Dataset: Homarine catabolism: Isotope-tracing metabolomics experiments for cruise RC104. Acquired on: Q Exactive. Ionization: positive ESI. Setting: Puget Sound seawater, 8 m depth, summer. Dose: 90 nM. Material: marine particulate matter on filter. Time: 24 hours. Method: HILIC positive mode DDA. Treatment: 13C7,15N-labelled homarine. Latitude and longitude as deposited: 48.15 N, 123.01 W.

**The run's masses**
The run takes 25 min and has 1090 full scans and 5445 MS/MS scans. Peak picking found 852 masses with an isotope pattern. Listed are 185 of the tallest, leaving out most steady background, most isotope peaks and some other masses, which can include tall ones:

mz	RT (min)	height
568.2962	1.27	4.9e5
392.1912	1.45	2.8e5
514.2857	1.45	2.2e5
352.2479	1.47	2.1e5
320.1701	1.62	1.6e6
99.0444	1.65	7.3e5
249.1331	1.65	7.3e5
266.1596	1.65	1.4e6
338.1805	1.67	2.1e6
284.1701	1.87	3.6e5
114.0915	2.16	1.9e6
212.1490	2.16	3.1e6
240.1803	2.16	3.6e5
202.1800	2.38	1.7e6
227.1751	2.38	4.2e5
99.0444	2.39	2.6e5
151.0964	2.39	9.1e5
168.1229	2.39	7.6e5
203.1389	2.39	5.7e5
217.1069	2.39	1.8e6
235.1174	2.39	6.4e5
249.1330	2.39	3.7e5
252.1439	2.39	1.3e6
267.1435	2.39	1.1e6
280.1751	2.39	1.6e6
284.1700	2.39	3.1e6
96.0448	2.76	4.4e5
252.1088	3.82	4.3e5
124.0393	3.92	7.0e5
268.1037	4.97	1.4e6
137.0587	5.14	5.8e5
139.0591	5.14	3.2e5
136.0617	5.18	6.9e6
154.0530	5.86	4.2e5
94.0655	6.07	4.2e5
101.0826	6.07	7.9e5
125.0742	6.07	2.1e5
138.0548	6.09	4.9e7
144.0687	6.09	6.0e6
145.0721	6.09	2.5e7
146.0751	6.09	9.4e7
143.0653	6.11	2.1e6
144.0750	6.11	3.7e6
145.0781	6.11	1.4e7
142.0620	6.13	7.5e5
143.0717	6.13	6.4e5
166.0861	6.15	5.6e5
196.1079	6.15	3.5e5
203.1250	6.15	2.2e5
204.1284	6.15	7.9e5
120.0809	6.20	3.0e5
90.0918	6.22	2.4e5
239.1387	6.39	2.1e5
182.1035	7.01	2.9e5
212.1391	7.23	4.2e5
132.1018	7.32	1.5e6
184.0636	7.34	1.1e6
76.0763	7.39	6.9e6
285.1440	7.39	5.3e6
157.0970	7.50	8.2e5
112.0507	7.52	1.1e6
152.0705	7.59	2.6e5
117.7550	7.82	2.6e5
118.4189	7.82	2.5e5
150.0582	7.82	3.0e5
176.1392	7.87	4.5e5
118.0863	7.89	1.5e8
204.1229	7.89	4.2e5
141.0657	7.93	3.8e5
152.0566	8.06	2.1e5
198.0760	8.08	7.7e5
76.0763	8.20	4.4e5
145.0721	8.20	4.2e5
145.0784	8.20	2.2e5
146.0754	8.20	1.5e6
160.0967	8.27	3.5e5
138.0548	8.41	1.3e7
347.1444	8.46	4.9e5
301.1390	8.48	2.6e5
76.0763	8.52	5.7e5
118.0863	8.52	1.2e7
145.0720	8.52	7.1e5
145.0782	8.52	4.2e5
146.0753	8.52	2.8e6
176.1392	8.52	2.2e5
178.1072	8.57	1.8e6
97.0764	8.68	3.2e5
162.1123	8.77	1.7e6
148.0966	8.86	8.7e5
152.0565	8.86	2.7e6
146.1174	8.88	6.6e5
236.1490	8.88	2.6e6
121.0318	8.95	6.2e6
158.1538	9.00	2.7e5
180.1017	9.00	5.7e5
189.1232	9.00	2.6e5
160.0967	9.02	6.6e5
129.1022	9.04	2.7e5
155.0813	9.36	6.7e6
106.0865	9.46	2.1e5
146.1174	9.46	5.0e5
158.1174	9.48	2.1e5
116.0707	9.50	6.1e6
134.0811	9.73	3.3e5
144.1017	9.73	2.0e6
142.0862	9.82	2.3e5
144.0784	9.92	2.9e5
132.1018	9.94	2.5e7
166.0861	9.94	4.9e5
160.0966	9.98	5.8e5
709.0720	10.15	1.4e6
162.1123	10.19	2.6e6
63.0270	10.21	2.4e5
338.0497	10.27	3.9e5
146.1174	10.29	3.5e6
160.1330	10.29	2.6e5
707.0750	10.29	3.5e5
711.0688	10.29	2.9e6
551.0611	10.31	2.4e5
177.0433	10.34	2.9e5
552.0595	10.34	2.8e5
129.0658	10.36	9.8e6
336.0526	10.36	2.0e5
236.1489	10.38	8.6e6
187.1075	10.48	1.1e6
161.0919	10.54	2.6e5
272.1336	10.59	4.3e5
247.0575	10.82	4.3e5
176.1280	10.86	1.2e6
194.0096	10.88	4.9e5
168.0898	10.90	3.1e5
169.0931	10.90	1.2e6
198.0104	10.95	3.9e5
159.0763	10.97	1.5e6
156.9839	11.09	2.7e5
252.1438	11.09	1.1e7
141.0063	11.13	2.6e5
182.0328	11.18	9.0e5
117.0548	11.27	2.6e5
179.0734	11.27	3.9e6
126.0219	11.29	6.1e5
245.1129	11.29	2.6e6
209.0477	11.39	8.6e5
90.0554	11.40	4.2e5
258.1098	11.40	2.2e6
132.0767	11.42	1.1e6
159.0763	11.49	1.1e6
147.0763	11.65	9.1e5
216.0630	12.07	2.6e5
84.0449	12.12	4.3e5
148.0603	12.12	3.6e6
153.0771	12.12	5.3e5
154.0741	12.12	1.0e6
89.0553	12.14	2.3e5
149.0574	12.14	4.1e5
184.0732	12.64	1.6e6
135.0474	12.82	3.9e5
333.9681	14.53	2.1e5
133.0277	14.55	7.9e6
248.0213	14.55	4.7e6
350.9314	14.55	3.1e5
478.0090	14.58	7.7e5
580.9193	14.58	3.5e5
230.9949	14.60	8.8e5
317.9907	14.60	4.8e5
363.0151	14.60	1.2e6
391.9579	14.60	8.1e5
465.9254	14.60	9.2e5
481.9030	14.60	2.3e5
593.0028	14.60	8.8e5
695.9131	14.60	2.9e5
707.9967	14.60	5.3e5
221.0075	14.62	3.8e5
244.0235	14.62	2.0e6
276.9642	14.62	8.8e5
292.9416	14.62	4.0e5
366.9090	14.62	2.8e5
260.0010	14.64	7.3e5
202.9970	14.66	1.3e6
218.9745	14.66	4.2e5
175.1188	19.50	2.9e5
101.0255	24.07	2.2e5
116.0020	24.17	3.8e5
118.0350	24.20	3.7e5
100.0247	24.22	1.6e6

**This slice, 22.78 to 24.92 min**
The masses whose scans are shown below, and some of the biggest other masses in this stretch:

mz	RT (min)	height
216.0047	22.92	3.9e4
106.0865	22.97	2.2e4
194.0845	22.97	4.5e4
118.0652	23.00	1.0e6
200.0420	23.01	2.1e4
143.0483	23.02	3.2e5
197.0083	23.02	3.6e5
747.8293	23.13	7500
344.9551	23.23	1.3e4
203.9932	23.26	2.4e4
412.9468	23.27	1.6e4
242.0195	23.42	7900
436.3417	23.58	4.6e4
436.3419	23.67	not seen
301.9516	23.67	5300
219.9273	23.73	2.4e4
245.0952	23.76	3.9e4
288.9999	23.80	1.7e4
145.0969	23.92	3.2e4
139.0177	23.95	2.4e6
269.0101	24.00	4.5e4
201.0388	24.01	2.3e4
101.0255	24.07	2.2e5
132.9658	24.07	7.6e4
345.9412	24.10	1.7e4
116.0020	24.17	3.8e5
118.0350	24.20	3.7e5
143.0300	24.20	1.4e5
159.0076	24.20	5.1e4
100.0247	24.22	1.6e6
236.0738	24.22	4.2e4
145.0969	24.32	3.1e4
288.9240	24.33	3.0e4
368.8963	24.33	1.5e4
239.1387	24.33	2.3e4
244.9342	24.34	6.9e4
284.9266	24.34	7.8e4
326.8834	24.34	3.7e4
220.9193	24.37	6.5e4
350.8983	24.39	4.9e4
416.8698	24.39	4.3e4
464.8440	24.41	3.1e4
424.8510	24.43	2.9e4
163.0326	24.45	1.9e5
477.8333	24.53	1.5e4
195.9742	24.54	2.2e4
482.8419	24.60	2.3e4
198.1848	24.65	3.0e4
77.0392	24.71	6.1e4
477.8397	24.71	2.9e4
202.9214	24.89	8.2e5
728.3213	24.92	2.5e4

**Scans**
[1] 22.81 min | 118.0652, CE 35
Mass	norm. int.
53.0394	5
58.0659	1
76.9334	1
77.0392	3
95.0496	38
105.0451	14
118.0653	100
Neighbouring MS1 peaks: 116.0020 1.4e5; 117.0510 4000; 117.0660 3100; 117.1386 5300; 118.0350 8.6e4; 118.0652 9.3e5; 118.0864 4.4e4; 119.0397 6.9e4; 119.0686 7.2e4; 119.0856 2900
Tentative composition C8H8N+.

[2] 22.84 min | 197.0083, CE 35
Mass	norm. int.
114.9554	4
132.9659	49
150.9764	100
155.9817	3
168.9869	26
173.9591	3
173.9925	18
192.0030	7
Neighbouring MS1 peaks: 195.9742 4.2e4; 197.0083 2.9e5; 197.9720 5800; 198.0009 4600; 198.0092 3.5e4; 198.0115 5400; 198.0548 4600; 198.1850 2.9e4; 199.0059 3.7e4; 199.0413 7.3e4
Likely inorganic or metal-containing ion.

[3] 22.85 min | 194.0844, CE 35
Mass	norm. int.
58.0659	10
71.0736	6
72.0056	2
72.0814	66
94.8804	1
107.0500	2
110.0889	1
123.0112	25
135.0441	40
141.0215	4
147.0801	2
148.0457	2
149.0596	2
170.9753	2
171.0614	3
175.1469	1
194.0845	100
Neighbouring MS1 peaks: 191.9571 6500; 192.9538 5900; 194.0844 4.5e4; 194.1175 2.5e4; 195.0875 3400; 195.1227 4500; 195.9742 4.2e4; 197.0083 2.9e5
Tentative composition C7H16NO3S+.
Peak formulas, by exact mass:
- 194.0845: C7H16NO3S+ precursor
- 123.0112: C3H7O3S+
- 72.0814: C4H10N+
- 58.0659: C3H8N+

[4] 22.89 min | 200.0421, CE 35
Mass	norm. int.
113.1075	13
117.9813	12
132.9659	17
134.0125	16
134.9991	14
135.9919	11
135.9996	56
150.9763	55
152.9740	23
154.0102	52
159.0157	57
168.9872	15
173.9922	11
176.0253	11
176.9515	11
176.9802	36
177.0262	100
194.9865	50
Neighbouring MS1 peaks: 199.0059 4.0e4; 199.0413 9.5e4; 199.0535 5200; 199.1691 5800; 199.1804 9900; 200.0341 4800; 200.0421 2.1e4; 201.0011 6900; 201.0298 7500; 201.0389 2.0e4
No confident formula. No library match.

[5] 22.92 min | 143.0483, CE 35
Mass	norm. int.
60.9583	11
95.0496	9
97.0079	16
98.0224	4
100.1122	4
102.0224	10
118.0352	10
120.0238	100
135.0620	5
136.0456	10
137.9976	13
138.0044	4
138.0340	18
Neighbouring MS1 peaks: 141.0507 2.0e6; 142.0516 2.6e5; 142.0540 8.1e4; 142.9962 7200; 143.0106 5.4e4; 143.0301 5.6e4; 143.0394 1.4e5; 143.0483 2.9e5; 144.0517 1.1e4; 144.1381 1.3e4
Mass differences fit C2H6O to 97.0079. By mass alone: 95.0496 C6H7O+. No confident formula. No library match.

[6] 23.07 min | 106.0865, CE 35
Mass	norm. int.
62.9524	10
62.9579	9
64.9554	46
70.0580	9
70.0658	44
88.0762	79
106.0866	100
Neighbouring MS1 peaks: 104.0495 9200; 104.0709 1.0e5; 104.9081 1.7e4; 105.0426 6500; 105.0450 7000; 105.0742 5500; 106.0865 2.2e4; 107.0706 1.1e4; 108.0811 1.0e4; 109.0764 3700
Tentative composition C4H12NO2+. Another ion of the same compound would help confirm this.
Peak formulas, by exact mass:
- 106.0866: C4H12NO2+ precursor
- 88.0762: C4H10NO+
- 70.0658: C4H8N+

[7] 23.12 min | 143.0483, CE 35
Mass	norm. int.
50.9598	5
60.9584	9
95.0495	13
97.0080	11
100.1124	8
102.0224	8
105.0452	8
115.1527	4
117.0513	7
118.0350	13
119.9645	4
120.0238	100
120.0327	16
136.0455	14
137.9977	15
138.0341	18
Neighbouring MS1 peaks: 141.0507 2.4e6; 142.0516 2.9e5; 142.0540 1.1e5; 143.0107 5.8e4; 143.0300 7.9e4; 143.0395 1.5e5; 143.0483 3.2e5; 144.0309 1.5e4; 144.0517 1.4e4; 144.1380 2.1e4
By mass alone: 95.0495 C6H7O+. No confident formula. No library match. The spectrum may be mixed.

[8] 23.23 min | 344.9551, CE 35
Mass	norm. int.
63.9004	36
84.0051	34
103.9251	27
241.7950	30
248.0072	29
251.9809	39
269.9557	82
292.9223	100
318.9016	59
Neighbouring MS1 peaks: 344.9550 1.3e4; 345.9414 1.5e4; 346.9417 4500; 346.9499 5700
Likely inorganic or metal-containing ion.

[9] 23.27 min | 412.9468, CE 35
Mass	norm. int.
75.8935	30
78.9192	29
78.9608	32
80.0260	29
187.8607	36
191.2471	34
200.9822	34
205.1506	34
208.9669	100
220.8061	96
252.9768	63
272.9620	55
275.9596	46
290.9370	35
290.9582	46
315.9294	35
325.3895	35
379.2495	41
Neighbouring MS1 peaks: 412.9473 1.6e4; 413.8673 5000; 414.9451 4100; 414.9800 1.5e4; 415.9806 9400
Likely inorganic or metal-containing ion.

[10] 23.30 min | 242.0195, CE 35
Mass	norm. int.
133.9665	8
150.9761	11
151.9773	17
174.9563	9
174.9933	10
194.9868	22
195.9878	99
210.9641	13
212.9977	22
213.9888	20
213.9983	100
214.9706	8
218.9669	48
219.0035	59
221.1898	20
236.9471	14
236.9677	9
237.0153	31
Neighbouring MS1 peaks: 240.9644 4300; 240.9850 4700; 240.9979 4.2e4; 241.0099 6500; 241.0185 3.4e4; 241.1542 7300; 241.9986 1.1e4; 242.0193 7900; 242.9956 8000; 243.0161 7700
No confident formula. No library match. The spectrum may be mixed.

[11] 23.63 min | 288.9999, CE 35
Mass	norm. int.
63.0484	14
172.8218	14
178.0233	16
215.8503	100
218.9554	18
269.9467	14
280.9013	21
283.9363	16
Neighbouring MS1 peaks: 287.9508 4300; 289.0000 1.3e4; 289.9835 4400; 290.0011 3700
Likely inorganic or metal-containing ion.

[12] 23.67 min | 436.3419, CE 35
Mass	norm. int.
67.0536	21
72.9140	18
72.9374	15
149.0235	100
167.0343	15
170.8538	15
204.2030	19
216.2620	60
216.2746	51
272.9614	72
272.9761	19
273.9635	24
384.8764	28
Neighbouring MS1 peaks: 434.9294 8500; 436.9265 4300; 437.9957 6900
Composition C26H46NO4+; not identified further. Much of the strong signal is not assigned to this ion.

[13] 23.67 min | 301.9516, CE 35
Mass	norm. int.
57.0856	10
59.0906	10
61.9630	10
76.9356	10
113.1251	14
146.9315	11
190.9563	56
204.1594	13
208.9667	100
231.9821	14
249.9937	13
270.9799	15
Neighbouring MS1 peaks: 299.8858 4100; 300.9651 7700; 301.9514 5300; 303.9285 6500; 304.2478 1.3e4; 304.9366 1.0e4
Likely inorganic or metal-containing ion.

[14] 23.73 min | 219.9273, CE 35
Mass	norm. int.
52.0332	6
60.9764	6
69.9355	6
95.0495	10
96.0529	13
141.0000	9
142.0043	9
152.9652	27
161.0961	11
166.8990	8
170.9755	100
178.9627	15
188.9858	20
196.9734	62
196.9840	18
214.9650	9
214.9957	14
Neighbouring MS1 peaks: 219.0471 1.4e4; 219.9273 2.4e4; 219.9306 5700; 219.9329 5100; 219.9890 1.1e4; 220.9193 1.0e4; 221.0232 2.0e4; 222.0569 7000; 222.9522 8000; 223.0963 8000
Likely inorganic or metal-containing ion.

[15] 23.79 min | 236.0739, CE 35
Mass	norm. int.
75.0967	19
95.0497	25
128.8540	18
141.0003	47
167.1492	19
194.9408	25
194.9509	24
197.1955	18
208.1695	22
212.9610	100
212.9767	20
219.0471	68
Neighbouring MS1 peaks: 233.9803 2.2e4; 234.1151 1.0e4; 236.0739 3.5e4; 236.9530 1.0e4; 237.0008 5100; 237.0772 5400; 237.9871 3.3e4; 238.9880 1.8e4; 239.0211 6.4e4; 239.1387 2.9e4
Composition C12H14NO2S+; not identified further. Another ion of the same compound would help confirm this. Much of the strong signal is not assigned to this ion.

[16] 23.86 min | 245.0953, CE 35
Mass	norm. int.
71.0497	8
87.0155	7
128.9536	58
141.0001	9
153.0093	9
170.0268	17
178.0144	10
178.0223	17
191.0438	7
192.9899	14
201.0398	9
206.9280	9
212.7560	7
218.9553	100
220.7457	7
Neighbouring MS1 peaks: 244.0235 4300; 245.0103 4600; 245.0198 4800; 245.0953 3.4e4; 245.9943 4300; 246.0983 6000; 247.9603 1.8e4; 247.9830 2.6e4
Composition C10H17N2O3S+; not identified further. Another ion of the same compound would help confirm this. Much of the strong signal is not assigned to this ion.

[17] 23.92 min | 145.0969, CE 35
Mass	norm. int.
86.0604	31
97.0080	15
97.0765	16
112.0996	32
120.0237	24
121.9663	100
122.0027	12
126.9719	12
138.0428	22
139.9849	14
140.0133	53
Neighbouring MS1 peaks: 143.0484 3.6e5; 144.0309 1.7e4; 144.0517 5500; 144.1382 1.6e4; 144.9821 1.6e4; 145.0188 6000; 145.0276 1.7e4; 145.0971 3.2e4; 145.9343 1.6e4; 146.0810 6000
Composition C6H13N2O2+; not identified further. Another ion of the same compound would help confirm this. Much of the strong signal is not assigned to this ion. The spectrum may be mixed.

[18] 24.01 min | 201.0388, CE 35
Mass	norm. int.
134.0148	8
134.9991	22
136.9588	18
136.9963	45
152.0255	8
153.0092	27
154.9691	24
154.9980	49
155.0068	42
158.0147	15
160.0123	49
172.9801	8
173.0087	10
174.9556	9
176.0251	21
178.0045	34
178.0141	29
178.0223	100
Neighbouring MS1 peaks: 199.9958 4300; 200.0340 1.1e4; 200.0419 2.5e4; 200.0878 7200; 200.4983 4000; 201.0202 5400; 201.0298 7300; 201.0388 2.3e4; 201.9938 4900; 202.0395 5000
Mass differences fit C2H4 to 173.0087, C2H6O to 154.9980. By mass alone: 173.0087 C6H5O6+. No confident formula. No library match.

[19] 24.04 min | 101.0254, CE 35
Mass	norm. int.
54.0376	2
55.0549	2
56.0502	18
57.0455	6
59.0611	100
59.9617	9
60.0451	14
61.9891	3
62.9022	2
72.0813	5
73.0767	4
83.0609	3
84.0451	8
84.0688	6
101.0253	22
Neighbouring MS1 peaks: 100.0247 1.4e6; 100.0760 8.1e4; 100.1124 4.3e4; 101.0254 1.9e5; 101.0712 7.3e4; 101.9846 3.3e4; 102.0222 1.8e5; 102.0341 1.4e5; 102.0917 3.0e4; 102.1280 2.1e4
No confident formula. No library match.

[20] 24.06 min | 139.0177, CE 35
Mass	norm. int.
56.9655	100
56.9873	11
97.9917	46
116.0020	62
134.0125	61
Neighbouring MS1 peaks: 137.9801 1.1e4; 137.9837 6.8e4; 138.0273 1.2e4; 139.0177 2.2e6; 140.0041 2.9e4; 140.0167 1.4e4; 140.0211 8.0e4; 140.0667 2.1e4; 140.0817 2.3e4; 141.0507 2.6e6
Probably not a sample metabolite as such: calcium adduct ion, CaC4H7N2O+.

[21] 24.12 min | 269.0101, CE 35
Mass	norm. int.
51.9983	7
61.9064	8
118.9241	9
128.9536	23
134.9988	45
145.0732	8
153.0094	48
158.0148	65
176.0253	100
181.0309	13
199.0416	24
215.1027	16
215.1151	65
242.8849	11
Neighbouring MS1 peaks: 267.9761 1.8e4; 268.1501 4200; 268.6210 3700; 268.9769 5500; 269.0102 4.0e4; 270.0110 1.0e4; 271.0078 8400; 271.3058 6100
Likely metal adduct ion.

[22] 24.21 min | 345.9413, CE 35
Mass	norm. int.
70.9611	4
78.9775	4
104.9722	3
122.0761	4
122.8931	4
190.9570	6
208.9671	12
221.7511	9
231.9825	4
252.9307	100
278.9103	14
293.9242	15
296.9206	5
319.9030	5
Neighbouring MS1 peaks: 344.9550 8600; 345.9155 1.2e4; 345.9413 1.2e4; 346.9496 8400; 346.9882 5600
Likely inorganic or metal-containing ion. The spectrum may be mixed.

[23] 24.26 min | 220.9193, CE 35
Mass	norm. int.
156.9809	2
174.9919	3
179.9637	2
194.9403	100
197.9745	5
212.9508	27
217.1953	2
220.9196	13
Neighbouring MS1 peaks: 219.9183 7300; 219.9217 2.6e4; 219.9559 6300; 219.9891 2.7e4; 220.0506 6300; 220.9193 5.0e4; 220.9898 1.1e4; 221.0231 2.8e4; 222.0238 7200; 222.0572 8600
Likely inorganic or metal-containing ion.

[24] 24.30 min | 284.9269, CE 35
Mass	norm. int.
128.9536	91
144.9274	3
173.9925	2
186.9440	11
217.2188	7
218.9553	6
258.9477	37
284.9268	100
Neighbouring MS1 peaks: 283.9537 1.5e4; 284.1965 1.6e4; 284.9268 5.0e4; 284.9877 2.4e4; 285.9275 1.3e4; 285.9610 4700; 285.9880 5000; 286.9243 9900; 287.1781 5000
Likely inorganic or metal-containing ion.

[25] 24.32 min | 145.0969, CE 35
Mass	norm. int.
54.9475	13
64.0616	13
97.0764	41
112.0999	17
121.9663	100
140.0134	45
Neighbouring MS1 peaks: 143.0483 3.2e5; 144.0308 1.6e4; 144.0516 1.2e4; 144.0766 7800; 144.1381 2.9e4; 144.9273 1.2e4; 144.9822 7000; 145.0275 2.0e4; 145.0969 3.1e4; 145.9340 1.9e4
Composition C6H13N2O2+; not identified further. Another ion of the same compound would help confirm this. Much of the strong signal is not assigned to this ion. The spectrum may be mixed.

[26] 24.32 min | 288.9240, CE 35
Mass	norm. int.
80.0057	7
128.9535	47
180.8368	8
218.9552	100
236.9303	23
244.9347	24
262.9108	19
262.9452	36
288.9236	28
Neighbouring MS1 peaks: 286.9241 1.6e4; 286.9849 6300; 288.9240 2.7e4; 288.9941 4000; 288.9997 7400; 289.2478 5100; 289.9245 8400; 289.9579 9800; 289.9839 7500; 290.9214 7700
Likely inorganic or metal-containing ion.

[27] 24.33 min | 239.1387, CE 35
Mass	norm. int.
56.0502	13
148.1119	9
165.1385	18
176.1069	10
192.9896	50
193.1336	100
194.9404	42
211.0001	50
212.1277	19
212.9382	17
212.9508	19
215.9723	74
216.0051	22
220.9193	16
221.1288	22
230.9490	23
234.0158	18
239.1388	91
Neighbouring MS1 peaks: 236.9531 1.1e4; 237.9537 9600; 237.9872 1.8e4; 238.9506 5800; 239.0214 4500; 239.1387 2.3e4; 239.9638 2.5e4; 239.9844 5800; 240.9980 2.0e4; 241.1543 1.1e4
Tentative composition C12H19N2O3+. The call may need more than this one scan.

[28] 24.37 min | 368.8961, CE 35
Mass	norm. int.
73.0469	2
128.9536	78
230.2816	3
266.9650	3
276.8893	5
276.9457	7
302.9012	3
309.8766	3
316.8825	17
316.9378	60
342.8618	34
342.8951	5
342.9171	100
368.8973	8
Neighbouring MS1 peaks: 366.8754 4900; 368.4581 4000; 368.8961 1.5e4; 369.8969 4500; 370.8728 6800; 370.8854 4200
Likely inorganic or metal-containing ion.

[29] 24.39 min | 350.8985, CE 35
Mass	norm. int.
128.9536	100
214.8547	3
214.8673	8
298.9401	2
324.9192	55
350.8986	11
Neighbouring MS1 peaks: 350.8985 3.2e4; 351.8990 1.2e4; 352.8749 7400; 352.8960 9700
Likely inorganic or metal-containing ion.

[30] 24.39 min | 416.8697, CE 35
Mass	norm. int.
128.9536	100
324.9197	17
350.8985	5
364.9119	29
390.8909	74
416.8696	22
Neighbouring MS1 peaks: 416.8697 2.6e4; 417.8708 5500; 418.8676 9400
Likely inorganic or metal-containing ion.

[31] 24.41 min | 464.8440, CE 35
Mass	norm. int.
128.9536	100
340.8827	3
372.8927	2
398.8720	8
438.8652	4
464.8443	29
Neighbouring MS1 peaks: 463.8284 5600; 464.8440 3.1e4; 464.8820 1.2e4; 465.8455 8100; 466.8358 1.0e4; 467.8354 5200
Likely inorganic or metal-containing ion.

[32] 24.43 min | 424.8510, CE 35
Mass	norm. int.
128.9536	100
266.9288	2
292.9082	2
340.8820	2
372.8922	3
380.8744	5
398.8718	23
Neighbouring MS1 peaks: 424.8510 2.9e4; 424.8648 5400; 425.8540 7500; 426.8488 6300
Likely inorganic or metal-containing ion.

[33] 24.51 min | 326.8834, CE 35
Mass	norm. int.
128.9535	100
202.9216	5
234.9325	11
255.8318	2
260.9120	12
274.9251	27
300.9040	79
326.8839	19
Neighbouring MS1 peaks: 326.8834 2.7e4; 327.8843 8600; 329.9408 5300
Likely inorganic or metal-containing ion.

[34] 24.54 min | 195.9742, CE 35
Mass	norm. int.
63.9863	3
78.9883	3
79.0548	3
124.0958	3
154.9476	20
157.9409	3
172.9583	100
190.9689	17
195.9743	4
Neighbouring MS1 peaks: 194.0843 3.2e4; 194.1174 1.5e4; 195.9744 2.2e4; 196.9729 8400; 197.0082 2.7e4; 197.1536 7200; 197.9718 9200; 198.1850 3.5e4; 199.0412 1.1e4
Likely inorganic or metal-containing ion.

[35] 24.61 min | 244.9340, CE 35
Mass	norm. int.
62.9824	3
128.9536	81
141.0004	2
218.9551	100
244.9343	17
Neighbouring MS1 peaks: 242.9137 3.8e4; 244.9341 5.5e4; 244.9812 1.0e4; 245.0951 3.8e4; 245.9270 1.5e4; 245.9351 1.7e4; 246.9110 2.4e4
Likely inorganic or metal-containing ion.

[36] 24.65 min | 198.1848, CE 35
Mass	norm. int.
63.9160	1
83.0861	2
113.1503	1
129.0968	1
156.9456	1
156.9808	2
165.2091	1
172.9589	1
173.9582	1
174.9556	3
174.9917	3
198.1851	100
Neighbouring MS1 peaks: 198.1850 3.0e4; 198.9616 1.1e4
Tentative composition C12H24NO+. A better scan would help confirm this.

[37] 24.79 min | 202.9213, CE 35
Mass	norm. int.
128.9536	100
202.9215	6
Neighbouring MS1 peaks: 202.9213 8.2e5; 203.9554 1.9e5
Likely inorganic or metal-containing ion. A better scan would help confirm this.

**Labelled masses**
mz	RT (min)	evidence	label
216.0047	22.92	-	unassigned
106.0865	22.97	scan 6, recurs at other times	tentatively C4H12NO2+ (perhaps background, or a peak's tail)
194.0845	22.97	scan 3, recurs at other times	tentatively C7H16NO3S+ (perhaps background, or a peak's tail)
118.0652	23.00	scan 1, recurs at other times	tentatively C8H8N+ (perhaps background, or a peak's tail)
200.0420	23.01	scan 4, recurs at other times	unassigned (perhaps background, or a peak's tail)
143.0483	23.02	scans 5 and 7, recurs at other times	unassigned (perhaps background, or a peak's tail)
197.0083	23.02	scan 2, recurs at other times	probably an inorganic or metal-containing ion (perhaps background, or a peak's tail)
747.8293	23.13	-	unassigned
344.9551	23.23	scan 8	probably an inorganic or metal-containing ion
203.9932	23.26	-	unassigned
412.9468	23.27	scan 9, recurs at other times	probably an inorganic or metal-containing ion (perhaps background, or a peak's tail)
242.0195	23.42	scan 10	unassigned
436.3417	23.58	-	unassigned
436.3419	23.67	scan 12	probably C26H46NO4+ (the spectrum may be mixed) (not in the survey scan, so doubtful)
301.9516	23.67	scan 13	probably an inorganic or metal-containing ion
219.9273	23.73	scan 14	probably an inorganic or metal-containing ion
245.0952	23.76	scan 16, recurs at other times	probably C10H17N2O3S+ (the spectrum may be mixed) (perhaps background, or a peak's tail)
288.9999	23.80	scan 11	probably an inorganic or metal-containing ion
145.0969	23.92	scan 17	probably C6H13N2O2+ (the spectrum may be mixed)
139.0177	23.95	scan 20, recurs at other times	probably a calcium adduct ion (perhaps background, or a peak's tail)
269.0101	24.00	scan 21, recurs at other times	probably a metal adduct ion (perhaps background, or a peak's tail)
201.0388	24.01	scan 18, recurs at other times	unassigned (perhaps background, or a peak's tail)
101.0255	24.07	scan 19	unassigned
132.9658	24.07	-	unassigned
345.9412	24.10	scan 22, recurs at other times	probably an inorganic or metal-containing ion (perhaps background, or a peak's tail)
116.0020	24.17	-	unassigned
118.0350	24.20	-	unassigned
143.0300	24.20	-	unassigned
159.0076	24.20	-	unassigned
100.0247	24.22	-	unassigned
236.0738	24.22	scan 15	probably C12H14NO2S+ (the spectrum may be mixed)
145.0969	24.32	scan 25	probably C6H13N2O2+ (the spectrum may be mixed)
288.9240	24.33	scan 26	probably an inorganic or metal-containing ion
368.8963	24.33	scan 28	probably an inorganic or metal-containing ion
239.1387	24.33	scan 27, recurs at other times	tentatively C12H19N2O3+ (perhaps background, or a peak's tail)
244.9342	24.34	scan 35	probably an inorganic or metal-containing ion
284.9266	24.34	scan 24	probably an inorganic or metal-containing ion
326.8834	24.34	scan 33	probably an inorganic or metal-containing ion
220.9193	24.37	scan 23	probably an inorganic or metal-containing ion
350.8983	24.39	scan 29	probably an inorganic or metal-containing ion
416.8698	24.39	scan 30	probably an inorganic or metal-containing ion
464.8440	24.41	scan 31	probably an inorganic or metal-containing ion
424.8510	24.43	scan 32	probably an inorganic or metal-containing ion
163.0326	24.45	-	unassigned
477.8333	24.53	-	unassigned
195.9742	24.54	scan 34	probably an inorganic or metal-containing ion
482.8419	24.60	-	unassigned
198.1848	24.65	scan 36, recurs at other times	tentatively C12H24NO+ (perhaps background, or a peak's tail)
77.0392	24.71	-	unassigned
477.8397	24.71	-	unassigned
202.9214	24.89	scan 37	probably an inorganic or metal-containing ion
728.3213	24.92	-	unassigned